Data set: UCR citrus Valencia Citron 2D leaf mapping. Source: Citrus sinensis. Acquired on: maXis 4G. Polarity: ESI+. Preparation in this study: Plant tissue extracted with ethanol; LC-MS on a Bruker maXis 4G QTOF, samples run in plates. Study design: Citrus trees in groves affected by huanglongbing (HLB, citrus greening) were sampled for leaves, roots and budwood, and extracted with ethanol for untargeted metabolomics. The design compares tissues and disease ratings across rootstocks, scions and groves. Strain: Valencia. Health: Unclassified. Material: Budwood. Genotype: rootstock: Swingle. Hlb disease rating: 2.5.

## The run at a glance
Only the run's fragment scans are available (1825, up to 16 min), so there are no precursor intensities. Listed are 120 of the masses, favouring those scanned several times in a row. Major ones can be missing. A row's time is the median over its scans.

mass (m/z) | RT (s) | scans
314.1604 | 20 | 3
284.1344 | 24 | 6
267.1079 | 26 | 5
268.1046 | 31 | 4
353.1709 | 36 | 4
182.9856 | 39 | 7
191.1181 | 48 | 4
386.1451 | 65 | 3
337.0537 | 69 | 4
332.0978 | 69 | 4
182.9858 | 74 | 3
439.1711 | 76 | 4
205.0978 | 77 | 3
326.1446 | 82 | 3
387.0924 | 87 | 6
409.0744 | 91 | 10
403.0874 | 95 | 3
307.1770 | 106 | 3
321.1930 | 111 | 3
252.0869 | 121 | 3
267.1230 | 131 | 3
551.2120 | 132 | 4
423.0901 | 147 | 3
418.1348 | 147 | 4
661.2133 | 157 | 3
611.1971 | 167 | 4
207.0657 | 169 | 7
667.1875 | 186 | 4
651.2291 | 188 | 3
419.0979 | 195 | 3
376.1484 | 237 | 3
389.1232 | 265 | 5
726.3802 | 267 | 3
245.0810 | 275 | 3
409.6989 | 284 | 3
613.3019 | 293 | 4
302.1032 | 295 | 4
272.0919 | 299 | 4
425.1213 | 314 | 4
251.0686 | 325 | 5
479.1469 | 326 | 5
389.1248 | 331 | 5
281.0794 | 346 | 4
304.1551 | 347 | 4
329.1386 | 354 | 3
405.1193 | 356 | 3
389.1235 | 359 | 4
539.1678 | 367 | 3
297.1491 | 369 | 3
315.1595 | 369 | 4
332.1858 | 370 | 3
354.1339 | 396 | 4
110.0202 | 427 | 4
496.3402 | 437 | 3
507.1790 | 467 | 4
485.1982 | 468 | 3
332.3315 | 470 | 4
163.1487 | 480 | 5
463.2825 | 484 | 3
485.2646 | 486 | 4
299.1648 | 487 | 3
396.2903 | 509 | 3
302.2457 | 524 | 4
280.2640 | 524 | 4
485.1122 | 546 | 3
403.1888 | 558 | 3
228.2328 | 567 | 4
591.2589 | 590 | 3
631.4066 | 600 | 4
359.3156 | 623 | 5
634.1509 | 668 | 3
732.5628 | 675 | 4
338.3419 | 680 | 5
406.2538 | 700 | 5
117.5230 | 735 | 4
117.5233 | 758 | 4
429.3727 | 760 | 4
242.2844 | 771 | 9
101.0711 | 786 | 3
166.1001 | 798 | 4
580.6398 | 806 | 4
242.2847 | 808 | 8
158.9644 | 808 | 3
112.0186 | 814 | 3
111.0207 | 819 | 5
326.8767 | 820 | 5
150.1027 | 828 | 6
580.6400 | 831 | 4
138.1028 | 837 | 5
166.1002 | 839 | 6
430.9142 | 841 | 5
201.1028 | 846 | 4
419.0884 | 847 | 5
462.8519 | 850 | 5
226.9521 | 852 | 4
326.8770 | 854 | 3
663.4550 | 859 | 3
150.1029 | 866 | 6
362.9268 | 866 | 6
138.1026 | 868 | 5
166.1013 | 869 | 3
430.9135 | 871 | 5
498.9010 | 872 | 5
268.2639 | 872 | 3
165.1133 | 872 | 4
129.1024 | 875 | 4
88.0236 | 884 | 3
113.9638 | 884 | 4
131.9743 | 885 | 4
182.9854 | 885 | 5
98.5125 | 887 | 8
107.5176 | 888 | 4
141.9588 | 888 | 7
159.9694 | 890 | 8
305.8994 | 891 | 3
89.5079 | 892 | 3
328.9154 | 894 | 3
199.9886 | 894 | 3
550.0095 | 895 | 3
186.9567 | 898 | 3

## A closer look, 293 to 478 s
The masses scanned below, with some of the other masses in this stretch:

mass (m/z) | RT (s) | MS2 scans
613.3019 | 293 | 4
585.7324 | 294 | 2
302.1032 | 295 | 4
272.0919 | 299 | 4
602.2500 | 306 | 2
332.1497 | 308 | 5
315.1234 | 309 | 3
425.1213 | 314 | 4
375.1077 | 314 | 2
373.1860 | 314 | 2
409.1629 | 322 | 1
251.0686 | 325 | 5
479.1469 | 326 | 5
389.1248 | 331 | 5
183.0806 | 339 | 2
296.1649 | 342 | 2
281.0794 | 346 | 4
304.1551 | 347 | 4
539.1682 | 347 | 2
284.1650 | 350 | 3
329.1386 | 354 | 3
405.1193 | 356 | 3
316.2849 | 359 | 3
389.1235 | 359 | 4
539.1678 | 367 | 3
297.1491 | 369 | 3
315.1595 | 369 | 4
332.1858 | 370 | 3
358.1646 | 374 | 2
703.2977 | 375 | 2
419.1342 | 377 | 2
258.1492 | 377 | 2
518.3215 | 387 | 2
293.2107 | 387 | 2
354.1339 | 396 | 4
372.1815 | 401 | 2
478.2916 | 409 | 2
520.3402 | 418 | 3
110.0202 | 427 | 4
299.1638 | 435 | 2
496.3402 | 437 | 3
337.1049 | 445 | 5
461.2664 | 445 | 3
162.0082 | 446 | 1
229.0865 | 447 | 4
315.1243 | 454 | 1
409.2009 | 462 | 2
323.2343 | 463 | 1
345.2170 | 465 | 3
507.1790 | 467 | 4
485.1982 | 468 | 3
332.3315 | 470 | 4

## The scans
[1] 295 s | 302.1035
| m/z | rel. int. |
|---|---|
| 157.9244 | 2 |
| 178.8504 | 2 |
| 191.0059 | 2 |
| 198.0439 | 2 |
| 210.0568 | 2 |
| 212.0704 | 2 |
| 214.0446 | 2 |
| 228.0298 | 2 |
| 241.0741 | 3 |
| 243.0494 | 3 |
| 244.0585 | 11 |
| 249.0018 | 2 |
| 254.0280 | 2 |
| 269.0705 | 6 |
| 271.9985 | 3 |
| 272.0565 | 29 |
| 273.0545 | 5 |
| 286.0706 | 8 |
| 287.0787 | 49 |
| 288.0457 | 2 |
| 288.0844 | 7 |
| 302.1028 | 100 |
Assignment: Likely formula C16H15NO5 ([M+H]+, ion C16H16NO5+). A better scan would help confirm this.
Ranked candidates for C16H15NO5 [M+H]+: Citrusinine I, COc1cc(O)c2c(=O)c3cccc(O)c3n(C)c2c1OC: 22% | Citpressine I, COc1cc(O)c2c(=O)c3ccc(O)c(OC)c3n(C)c2c1: 12% | 3-hydroxy-1,5,6-trimethoxy-10H-acridin-9-one, COc1ccc2c(=O)c3c(OC)cc(O)cc3[nH]c2c1OC: 7% | 1,5-dihydroxy-2,3-dimethoxy-10-methyl-9-acridone, COc1cc2c(c(O)c1OC)c(=O)c1cccc(O)c1n2C: 5% | 3,5-dihydroxy-1,4-dimethoxy-10-methylacridin-9-one, COc1cc(O)c(OC)c2c1c(=O)c1cccc(O)c1n2C: 4% | something else: 50%

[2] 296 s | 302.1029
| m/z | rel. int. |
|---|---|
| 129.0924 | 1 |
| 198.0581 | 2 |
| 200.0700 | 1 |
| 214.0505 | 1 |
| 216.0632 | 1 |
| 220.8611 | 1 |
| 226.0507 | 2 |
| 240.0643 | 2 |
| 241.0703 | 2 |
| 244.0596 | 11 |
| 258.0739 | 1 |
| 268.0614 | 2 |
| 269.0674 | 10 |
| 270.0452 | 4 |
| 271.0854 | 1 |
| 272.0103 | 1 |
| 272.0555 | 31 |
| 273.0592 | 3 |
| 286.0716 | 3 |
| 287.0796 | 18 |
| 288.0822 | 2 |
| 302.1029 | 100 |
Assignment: Composition C16H16NO5+; not identified further. A better scan would help confirm this.
Ranked candidates for C16H15NO5 [M+H]+: Citrusinine I, COc1cc(O)c2c(=O)c3cccc(O)c3n(C)c2c1OC: 22% | Citpressine I, COc1cc(O)c2c(=O)c3ccc(O)c(OC)c3n(C)c2c1: 9% | 3-hydroxy-1,5,6-trimethoxy-10H-acridin-9-one, COc1ccc2c(=O)c3c(OC)cc(O)cc3[nH]c2c1OC: 9% | grandisine I, COc1cc(O)c2c(=O)c3ccc(OC)c(O)c3n(C)c2c1: 5% | 1,5-dihydroxy-2,3-dimethoxy-10-methyl-9-acridone, COc1cc2c(c(O)c1OC)c(=O)c1cccc(O)c1n2C: 5% | something else: 50%

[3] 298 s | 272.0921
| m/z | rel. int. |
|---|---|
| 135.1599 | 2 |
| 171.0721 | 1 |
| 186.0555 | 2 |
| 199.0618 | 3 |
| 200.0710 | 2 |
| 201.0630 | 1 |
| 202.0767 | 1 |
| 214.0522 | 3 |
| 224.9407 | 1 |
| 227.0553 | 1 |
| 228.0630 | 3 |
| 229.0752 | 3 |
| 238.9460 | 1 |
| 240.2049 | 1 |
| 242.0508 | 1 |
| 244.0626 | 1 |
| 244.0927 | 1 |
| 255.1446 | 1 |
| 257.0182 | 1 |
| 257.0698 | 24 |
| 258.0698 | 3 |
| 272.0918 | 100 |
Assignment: Best ion formula, uncertain: C15H14NO4+. A better scan would help confirm this.

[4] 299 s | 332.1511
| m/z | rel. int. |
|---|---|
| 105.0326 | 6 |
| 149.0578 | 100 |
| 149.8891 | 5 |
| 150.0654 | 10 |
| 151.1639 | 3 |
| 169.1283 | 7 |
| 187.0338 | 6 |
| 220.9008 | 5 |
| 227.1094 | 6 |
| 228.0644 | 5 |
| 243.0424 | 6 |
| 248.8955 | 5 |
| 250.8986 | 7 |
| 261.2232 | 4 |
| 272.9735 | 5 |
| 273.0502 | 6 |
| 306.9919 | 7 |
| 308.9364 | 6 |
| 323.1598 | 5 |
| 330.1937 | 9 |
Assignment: Composition C18H22NO5+; not identified further. A better scan would help confirm this. Some main peaks are unassigned, so the spectrum may be mixed.

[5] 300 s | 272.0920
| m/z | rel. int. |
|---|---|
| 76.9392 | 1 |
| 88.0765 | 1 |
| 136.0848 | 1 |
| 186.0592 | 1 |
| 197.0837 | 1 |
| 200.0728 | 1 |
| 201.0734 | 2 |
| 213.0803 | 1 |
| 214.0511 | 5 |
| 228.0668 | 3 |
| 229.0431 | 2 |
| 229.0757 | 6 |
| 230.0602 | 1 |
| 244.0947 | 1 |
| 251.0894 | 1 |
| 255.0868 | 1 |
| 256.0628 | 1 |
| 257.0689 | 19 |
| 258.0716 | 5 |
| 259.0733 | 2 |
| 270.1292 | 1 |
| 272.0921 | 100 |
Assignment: Composition C15H14NO4+; not identified further. A better scan would help confirm this.

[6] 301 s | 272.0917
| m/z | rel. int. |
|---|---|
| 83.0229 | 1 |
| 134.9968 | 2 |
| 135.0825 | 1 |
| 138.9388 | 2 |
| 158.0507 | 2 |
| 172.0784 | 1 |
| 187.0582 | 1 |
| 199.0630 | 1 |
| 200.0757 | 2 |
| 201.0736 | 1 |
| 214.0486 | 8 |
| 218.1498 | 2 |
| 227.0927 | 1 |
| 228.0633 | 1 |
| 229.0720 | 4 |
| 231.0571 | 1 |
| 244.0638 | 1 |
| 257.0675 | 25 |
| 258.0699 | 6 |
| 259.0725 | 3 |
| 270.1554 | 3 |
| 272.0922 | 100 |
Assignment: Best ion formula, uncertain: C15H14NO4+.

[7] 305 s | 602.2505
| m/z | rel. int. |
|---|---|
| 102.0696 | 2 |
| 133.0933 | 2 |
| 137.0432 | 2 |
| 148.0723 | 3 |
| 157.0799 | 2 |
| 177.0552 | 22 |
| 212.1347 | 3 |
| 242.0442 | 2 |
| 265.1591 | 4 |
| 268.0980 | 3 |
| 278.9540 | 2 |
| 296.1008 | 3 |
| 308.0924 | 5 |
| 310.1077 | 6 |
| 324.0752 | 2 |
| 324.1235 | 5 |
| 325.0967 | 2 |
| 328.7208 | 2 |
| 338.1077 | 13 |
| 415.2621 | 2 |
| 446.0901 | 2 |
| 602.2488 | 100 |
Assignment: Fragment formulas: 310.1077 C18H16NO4+, 308.0924 C18H14NO4+, 177.0552 C10H9O3+. Best ion formula, uncertain: C33H36N3O8+.

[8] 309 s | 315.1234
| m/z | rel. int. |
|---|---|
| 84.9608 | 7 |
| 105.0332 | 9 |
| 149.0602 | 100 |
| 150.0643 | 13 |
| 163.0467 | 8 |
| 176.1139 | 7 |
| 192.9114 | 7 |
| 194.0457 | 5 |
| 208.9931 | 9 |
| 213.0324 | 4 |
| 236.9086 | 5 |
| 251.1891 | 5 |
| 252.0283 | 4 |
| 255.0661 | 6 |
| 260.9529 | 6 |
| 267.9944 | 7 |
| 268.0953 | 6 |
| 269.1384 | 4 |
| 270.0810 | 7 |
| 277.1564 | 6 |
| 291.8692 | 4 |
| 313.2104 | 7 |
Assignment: Assigned ions: 149.0602 C9H9O2+, 105.0332 C7H5O+. Likely formula C18H18O5 ([M+H]+, ion C18H19O5+).
Ranked candidates for C18H18O5 [M+H]+: Diethylene glycol dibenzoate, O=C(OCCOCCOC(=O)c1ccccc1)c1ccccc1: 43% | something else: 57%

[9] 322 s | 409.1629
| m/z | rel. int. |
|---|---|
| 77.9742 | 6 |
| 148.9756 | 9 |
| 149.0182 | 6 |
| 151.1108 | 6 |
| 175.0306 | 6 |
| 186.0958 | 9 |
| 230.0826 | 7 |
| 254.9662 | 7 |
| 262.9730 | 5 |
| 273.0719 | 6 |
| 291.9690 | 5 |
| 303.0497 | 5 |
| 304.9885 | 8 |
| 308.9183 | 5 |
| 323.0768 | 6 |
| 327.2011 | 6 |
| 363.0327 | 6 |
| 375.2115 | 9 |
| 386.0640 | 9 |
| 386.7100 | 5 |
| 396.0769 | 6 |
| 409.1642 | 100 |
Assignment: Best ion formula, uncertain: C22H26NaO6+. This ion alone may not settle the call.

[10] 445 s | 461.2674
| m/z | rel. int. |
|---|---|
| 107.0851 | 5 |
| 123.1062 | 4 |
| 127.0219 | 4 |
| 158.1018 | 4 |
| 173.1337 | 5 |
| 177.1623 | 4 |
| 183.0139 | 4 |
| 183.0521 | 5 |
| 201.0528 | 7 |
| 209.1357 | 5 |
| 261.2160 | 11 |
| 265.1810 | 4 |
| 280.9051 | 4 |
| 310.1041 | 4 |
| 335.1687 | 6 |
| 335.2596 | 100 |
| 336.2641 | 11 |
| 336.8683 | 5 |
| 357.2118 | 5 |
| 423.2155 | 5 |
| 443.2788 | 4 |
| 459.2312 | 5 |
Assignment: Assigned ions: 335.2596 C21H35O3+, 201.0528 C5H14O6P+. Likely formula C23H41O7P ([M+H]+, ion C23H42O7P+).

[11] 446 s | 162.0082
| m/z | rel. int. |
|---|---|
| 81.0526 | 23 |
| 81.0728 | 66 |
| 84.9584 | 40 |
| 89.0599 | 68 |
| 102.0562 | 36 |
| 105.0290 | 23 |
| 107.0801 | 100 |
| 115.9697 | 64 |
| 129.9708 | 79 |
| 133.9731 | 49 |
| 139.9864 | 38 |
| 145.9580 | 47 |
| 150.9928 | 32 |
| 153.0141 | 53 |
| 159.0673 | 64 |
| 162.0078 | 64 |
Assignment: Unassigned.

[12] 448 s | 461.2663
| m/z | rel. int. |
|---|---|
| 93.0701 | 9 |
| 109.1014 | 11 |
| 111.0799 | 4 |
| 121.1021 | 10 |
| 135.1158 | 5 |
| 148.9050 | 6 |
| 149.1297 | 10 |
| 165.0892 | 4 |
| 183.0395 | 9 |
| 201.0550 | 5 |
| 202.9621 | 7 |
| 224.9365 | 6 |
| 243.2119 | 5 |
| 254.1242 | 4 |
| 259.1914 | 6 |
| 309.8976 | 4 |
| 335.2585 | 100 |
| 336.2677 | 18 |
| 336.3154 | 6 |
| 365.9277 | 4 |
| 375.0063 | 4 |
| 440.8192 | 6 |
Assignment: Assigned product ions: 335.2585 C21H35O3+, 259.1914 C14H27O4+, 201.0550 C12H9O3+, 121.1021 C9H13+, 109.1014 C8H13+, 93.0701 C7H9+. Likely formula C23H41O7P ([M+H]+, ion C23H42O7P+).
Ranked candidates for C23H41O7P [M+H]+: CCC=CCC=CCC=CCCCCCCCC(=O)OCC(O)COP(=O)(O)OCC: 29% | CCCCCC=CCC=CCC=CCCCCC(=O)OCC(O)COP(=O)(O)OCC: 24% | something else: 47%

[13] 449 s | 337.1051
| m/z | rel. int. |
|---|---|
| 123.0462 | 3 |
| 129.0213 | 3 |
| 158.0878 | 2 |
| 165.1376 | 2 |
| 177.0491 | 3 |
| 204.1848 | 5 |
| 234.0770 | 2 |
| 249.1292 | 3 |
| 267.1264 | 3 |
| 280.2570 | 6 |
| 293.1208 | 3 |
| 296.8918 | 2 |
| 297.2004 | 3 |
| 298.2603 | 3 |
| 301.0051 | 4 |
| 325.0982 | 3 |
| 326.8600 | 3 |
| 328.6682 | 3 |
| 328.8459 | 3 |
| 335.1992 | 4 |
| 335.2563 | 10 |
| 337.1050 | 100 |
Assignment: Best ion formula, uncertain: C18H18NaO5+. This ion alone may not settle the call.

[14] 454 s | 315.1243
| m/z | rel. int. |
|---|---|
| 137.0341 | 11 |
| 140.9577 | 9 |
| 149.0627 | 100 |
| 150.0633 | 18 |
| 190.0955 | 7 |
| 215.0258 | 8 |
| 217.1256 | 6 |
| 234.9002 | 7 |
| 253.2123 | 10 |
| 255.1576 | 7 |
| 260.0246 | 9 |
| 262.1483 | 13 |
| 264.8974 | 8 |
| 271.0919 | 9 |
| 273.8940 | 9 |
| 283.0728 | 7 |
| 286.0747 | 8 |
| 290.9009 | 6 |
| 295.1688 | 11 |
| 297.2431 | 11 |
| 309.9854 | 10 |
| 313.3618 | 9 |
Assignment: Best ion formula, uncertain: C18H19O5+. A better scan would help confirm this. Some main peaks are unassigned, so the spectrum may be mixed.

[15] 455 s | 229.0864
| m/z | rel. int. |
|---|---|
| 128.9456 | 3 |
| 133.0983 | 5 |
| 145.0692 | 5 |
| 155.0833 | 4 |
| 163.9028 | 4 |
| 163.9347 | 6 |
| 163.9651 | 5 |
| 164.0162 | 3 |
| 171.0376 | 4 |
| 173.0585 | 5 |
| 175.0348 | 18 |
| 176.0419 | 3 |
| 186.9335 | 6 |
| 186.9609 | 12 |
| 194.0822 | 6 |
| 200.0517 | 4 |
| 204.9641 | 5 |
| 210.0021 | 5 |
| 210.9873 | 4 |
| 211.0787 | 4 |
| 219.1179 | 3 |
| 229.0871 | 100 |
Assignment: Best ion formula, uncertain: C14H13O3+.

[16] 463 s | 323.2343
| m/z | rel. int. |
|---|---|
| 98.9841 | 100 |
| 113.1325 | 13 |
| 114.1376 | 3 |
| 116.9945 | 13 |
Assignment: Assigned ions: 113.1325 C8H17+, 98.9841 H4O4P+. [M+H]+ of C16H35O4P; best candidate, uncertain: Bis(2-ethylhexyl) phosphate, CCCCC(CC)COP(=O)(O)OCC(CC)CCCC.
Ranked candidates for C16H35O4P [M+H]+: Bis(2-ethylhexyl) phosphate, CCCCC(CC)COP(=O)(O)OCC(CC)CCCC: 62% | something else: 38%

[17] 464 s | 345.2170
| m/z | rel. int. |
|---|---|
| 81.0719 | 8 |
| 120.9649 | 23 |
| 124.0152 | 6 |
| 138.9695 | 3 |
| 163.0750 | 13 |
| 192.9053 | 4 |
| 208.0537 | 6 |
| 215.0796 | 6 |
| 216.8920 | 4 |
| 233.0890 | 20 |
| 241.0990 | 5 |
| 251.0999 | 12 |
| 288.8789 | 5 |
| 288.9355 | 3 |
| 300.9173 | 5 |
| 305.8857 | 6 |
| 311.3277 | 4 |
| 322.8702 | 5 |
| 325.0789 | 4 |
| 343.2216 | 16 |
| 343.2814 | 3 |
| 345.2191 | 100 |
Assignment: Appears at about the same time as scan 16, and together they fit one molecule, C16H35O4P, as [M+H]+ there and [M+Na]+ here. The ion is then C16H35NaO4P+.

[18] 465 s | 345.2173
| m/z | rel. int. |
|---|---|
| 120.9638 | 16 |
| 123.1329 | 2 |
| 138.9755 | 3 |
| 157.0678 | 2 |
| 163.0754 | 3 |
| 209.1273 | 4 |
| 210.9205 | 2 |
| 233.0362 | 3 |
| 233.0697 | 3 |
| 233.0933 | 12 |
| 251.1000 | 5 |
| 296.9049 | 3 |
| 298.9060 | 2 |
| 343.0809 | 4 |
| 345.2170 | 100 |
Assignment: Elutes with scan 16, and the two masses fit one molecule, C16H35O4P, as [M+H]+ there and [M+Na]+ here. That would make the ion C16H35NaO4P+.

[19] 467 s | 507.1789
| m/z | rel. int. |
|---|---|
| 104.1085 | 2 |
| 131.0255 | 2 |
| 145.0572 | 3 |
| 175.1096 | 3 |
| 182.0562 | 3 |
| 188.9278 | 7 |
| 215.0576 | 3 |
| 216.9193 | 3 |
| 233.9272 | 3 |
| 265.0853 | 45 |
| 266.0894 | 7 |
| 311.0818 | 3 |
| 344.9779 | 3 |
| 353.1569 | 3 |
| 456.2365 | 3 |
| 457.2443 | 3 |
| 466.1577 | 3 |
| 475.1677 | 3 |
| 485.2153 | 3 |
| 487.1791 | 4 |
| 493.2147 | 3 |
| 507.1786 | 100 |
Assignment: Best ion formula, uncertain: C30H28NaO6+. A better scan would help confirm this.

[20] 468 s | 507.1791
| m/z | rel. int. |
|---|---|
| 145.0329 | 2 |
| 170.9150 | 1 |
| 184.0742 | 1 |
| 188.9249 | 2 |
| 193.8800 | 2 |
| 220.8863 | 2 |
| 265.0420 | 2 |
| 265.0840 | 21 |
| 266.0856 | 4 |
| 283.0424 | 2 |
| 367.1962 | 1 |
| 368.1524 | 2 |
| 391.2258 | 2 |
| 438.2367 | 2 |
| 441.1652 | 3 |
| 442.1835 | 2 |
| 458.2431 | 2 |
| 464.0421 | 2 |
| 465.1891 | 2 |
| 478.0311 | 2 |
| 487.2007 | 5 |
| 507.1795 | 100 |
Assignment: Best ion formula, uncertain: C30H28NaO6+. A better scan would help confirm this.

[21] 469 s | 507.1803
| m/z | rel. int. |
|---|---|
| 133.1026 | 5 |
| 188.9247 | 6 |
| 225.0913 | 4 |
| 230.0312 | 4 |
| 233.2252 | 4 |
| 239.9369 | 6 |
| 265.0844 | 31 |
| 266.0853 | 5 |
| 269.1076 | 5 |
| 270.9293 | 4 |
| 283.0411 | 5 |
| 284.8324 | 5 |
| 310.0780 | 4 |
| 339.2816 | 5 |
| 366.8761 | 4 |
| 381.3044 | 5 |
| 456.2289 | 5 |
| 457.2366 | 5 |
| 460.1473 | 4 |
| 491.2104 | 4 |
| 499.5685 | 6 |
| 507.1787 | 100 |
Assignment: Best ion formula, uncertain: C30H28NaO6+. A better scan would help confirm this.

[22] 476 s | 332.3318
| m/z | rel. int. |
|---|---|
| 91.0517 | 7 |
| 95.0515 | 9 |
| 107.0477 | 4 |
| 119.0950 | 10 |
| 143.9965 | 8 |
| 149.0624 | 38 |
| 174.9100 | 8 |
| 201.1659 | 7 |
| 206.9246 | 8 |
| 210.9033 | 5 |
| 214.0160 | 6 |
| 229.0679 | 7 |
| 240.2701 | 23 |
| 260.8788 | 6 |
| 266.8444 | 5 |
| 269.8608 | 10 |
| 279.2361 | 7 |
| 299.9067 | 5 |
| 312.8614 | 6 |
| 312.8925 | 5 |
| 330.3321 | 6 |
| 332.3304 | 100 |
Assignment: Best ion formula, uncertain: C23H42N+.

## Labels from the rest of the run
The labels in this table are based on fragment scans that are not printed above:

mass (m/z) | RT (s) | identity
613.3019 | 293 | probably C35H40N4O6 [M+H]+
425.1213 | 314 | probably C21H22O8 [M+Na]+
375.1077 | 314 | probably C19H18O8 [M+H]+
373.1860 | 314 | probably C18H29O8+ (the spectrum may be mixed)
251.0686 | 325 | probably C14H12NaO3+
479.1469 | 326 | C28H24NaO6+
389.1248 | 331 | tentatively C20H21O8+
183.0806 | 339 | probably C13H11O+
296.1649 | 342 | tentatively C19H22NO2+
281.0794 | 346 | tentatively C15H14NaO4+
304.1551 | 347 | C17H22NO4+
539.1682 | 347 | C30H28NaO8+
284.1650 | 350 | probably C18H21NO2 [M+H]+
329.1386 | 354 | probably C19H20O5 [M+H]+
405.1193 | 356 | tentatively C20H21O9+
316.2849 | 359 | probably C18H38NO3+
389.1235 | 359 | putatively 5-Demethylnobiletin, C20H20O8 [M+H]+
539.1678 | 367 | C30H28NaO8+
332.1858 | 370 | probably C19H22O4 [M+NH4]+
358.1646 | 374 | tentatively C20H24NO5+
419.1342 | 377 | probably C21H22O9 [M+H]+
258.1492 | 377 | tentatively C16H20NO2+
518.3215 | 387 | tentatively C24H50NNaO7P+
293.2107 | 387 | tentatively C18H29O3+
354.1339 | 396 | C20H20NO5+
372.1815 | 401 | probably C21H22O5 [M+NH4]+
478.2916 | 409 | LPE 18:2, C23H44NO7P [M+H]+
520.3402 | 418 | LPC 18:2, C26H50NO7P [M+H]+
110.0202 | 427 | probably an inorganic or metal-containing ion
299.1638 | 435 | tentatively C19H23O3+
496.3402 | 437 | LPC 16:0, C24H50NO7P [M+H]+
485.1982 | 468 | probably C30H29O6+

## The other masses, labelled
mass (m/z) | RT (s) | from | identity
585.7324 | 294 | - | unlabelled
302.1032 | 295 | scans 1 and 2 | probably C16H15NO5 [M+H]+
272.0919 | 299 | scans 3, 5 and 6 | tentatively C15H14NO4+
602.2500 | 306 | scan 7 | tentatively C33H36N3O8+
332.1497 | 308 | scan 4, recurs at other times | probably C18H22NO5+ (the spectrum may be mixed) (perhaps background, or a peak's tail)
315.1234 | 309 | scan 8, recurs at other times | probably C18H18O5 [M+H]+ (perhaps background, or a peak's tail)
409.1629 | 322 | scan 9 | tentatively C22H26NaO6+
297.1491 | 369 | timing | probably [M+H-H2O]+ of the molecule that gives 332.1858 (C19H22O4)
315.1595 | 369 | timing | probably [M+H]+ of the molecule that gives 332.1858 (C19H22O4)
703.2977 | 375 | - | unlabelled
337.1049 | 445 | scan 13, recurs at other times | tentatively C18H18NaO5+ (perhaps background, or a peak's tail)
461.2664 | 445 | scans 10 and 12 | probably C23H41O7P [M+H]+
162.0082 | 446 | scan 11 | unlabelled
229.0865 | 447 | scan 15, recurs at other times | tentatively C14H13O3+ (perhaps background, or a peak's tail)
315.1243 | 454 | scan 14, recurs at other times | tentatively C18H19O5+ (the spectrum may be mixed) (perhaps background, or a peak's tail)
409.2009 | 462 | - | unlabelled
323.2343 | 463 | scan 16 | tentatively Bis(2-ethylhexyl) phosphate, C16H35O4P [M+H]+, usually a lab contaminant
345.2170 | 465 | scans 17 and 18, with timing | probably [M+Na]+ of the molecule that gives 323.2343 (tentatively Bis(2-ethylhexyl) phosphate), usually a lab contaminant
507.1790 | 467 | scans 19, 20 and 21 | tentatively C30H28NaO6+
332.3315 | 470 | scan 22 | tentatively C23H42N+

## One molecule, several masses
- At 370 s, 3 masses probably come from one molecule, C19H22O4: 332.1858 [M+NH4]+, 315.1595 [M+H]+ and 297.1491 [M+H-H2O]+.
- At 463 s, 2 masses probably come from one molecule, tentatively Bis(2-ethylhexyl) phosphate (C16H35O4P), usually a lab contaminant: 323.2343 [M+H]+ and 345.2170 [M+Na]+.